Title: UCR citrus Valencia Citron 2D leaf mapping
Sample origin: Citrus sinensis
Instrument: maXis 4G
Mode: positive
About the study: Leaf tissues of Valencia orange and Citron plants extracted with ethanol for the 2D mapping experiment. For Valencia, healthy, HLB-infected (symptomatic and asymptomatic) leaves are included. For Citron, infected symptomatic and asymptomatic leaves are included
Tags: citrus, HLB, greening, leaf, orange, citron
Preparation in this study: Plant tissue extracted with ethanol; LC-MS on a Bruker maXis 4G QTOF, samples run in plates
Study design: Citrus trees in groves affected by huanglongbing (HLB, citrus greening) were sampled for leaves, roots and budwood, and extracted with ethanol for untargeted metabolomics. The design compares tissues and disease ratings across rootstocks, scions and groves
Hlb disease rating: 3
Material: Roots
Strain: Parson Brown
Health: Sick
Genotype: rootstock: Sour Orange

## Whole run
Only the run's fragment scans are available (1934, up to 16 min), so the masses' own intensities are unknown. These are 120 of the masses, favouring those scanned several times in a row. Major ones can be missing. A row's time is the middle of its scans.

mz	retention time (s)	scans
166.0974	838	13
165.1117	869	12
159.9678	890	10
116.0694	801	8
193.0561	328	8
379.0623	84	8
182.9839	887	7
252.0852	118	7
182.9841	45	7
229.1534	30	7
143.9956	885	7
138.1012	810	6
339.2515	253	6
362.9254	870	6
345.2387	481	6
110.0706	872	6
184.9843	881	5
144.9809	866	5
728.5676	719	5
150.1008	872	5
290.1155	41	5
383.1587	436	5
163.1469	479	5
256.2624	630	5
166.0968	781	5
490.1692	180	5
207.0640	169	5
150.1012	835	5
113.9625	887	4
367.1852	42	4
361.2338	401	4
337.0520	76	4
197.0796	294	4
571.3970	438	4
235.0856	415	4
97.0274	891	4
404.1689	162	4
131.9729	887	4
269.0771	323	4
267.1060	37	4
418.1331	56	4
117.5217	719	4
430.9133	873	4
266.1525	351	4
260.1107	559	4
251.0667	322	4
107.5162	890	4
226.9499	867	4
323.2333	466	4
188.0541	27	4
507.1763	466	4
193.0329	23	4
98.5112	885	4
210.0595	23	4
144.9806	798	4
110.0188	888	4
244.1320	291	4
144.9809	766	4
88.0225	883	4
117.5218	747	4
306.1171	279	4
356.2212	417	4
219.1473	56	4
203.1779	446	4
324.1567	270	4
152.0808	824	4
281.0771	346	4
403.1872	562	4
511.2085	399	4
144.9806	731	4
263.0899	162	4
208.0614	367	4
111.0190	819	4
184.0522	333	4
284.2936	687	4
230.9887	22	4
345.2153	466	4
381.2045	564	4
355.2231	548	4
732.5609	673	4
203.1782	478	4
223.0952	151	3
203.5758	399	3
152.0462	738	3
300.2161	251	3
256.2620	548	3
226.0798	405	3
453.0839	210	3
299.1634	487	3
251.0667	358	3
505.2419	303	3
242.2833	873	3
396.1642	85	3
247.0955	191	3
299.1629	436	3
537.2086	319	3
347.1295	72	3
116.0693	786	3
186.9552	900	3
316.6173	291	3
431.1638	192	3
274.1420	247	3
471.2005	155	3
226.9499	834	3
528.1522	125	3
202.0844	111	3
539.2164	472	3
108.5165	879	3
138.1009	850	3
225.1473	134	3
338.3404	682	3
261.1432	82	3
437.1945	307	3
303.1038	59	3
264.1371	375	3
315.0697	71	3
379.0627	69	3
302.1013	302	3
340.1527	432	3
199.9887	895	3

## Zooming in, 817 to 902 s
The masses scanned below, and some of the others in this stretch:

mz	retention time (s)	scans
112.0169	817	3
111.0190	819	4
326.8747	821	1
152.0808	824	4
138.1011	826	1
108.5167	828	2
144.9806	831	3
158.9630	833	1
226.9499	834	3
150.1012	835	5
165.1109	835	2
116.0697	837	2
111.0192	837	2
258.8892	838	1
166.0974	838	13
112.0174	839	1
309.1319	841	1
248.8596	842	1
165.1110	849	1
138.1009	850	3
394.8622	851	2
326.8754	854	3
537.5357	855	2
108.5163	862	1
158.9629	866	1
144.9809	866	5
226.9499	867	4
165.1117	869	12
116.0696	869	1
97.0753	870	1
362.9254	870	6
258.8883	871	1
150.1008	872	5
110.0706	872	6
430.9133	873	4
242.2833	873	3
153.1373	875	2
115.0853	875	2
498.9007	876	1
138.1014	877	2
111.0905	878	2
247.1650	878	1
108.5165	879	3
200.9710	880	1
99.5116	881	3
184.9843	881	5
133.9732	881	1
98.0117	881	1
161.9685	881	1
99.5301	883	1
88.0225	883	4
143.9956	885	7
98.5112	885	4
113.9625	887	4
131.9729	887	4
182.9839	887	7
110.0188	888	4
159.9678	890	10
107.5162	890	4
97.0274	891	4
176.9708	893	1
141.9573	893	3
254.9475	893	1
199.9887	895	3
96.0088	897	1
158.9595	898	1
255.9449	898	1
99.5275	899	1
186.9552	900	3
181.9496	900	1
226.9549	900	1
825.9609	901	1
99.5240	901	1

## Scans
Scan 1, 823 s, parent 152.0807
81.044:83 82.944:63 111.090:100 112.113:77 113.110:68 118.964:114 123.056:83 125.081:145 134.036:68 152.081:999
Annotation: Tentative composition C7H10N3O+. This scan alone may not settle the call.

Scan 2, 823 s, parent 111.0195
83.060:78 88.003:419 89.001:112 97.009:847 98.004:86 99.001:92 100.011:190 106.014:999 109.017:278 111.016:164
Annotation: Unknown.

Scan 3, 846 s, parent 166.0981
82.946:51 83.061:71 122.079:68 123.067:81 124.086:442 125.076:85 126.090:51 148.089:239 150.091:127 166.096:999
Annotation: Losses from the precursor: H2O to 148.089.

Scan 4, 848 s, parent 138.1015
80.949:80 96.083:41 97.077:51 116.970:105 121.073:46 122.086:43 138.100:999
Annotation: Composition C7H12N3+; not identified further. This scan alone may not settle the call.

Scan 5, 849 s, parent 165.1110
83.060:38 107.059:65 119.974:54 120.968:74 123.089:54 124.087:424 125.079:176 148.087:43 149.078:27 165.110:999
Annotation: Tentative composition C6H14N4Na+. The call may need more than this one scan.
Peak assignments:
- 165.110 C6H14N4Na+ (precursor)
- 149.078 C5H10N4Na+ (CH4 lost)
- 124.087 C6H10N3+
- 123.089 C5H12N2Na+ (CH2N2 lost)
- 83.060 C4H7N2+ (C2H7N2Na lost)

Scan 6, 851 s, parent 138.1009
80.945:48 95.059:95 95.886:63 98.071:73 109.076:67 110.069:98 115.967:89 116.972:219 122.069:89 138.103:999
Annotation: Losses from the precursor: C2H4 to 110.069. Low-mass fragments fit 109.076 C6H9N2+.

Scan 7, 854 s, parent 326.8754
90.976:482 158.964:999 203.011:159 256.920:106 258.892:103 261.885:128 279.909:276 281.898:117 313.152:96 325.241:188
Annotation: Likely inorganic or metal-containing ion. This scan alone may not settle the call.

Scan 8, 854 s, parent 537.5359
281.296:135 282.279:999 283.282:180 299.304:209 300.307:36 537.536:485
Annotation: C34H69N2O2+; most likely C34H68N2O2 as [M+H]+. No structure assigned. This scan alone may not settle the call.
Peak assignments:
- 537.536 C34H69N2O2+ (precursor)
- 299.304 C18H39N2O+
- 282.279 C18H36NO+
Structure candidates for C34H68N2O2 [M+H]+, most likely first:
- N-[2-(hexadecanoylamino)ethyl]hexadecanamide, CCCCCCCCCCCCCCCC(=O)NCCNC(=O)CCCCCCCCCCCCCCC: 0.46
- not listed: 0.54

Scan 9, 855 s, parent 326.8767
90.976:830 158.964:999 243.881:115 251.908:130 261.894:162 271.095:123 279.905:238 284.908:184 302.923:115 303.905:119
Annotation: Likely inorganic or metal-containing ion. This scan alone may not settle the call.

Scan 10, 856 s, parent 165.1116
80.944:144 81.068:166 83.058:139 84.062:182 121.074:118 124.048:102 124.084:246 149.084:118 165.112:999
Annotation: Tentative composition C8H13N4+. This scan alone may not settle the call.

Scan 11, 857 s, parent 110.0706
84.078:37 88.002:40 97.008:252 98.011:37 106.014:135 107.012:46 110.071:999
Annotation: C5H8N3+; most likely C5H7N3 as [M+H]+. No structure assigned.

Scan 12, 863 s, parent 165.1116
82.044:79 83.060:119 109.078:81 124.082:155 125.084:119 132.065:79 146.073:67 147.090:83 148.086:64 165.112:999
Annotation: Tentative composition C8H13N4+. This scan alone may not settle the call.

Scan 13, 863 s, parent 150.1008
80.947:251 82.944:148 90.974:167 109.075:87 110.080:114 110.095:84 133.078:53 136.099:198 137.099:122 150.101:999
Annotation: Low-mass fragments fit 109.075 C6H9N2+.

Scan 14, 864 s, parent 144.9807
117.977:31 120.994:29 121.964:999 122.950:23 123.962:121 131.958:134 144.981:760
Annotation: Likely inorganic or metal-containing ion.

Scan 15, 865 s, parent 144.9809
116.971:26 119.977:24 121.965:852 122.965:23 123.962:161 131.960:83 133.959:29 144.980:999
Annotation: Likely inorganic or metal-containing ion.

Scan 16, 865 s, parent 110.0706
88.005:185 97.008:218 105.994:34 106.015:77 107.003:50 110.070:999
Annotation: C5H8N3+; most likely C5H7N3 as [M+H]+. No structure assigned.

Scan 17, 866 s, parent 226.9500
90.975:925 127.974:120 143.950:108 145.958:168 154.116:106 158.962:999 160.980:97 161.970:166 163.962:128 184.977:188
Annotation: Likely salt cluster ion.

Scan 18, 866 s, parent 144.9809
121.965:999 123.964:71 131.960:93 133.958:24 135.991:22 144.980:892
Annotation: Likely inorganic or metal-containing ion.

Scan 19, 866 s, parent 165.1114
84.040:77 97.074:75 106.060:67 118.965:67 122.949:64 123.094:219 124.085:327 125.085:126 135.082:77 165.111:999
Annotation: Tentative composition C8H13N4+. This scan alone may not settle the call.

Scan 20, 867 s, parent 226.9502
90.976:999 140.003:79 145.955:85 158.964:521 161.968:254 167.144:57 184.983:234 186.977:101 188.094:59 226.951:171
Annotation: Likely salt cluster ion.

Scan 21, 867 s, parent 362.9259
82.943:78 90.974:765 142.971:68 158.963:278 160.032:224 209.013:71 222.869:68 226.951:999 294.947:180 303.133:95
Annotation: Likely salt cluster ion.

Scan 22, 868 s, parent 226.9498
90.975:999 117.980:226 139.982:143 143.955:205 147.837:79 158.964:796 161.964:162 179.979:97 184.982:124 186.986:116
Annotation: Likely salt cluster ion.

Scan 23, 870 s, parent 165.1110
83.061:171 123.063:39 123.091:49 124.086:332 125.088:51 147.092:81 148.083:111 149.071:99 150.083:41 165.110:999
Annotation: Possibly a dimer of the ion at 83.061. Losses from the precursor: NH3 to 148.083, C3H6 to 123.063. Low-mass fragments fit 123.091 C7H11N2+, 83.061 C4H7N2+. Formula candidates: C6H14N4Na+ 0.08.

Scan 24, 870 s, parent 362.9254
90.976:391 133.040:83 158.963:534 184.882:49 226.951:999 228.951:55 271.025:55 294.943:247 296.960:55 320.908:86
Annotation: Likely salt cluster ion. This scan alone may not settle the call.

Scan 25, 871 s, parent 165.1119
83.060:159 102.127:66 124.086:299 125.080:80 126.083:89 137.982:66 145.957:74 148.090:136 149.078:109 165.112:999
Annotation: Tentative composition C8H13N4+.

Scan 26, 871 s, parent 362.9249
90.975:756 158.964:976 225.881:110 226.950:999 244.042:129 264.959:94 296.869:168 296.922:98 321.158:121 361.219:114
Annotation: Likely salt cluster ion.

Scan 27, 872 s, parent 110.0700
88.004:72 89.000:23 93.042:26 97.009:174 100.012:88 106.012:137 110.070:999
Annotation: C5H8N3+; most likely C5H7N3 as [M+H]+. No structure assigned.

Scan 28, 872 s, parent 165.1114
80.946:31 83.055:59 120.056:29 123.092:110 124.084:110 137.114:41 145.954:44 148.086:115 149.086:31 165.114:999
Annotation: Tentative composition C8H13N4+. This scan alone may not settle the call.

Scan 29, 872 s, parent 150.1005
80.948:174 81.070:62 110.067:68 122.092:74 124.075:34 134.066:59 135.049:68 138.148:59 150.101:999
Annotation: Tentative composition C8H12N3+. This scan alone may not settle the call.

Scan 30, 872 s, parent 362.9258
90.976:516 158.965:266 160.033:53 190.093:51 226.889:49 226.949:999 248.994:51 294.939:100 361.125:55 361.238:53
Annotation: Likely salt cluster ion.

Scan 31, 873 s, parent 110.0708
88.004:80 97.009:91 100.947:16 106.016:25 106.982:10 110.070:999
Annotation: C5H8N3+; most likely C5H7N3 as [M+H]+. No structure assigned.

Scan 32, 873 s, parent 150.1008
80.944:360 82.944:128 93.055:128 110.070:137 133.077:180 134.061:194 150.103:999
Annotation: Tentative composition C8H12N3+. This scan alone may not settle the call.

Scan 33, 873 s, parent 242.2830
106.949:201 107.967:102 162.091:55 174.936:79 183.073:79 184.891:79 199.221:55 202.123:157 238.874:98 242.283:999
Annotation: Tentative composition C16H36N+.

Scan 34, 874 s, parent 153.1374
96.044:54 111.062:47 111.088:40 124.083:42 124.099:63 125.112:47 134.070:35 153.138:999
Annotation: Tentative composition C9H17N2+.

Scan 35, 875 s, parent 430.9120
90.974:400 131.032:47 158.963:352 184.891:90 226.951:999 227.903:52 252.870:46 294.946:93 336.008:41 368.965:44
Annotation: Likely salt cluster ion.

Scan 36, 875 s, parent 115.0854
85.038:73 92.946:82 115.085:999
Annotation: Tentative composition C5H11N2O+. This scan alone may not settle the call.

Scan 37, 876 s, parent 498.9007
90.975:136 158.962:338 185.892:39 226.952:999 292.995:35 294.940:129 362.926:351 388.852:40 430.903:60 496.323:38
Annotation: Likely salt cluster ion.

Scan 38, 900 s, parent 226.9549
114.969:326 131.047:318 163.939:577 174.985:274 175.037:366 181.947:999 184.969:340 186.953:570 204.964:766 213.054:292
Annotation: No annotation.

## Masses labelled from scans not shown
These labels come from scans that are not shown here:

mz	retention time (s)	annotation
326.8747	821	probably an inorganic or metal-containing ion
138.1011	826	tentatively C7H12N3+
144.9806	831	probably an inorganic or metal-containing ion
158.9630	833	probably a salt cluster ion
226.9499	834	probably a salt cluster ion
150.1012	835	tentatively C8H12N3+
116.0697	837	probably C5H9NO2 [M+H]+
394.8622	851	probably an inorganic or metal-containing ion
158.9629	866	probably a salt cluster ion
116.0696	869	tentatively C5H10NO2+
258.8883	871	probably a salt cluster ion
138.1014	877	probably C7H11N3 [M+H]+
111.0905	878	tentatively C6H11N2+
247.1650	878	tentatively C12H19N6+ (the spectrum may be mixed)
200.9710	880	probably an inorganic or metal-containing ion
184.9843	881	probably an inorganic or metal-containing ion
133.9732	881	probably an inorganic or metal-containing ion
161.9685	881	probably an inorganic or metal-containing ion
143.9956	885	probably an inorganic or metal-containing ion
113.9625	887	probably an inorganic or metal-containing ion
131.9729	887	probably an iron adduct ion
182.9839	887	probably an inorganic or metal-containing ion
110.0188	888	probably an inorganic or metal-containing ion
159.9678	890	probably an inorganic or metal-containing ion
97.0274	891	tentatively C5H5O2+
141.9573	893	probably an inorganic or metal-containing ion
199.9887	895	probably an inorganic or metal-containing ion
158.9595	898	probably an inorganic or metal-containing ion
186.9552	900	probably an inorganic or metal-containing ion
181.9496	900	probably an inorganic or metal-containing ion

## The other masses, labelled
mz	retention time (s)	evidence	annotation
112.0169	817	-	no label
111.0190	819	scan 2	no label
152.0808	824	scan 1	tentatively C7H10N3O+
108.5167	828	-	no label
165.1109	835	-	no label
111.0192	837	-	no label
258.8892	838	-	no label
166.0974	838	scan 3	no label
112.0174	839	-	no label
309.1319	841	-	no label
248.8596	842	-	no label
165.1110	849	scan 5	tentatively C6H14N4Na+
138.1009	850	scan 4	probably C7H12N3+
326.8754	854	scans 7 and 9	probably an inorganic or metal-containing ion
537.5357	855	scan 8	probably C34H68N2O2 [M+H]+
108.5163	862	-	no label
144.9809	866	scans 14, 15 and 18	probably an inorganic or metal-containing ion
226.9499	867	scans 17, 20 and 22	probably a salt cluster ion
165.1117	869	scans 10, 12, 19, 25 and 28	tentatively C8H13N4+
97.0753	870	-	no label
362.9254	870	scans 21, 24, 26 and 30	probably a salt cluster ion
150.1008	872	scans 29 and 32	tentatively C8H12N3+
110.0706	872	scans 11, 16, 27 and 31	probably C5H7N3 [M+H]+
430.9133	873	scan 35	probably a salt cluster ion
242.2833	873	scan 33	tentatively C16H36N+
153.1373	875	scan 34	tentatively C9H17N2+
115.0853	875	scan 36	tentatively C5H11N2O+
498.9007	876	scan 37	probably a salt cluster ion
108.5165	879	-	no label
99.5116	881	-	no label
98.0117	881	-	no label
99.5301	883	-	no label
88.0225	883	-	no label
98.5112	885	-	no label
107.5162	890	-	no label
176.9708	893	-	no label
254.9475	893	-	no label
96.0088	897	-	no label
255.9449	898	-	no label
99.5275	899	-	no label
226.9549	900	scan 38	no label
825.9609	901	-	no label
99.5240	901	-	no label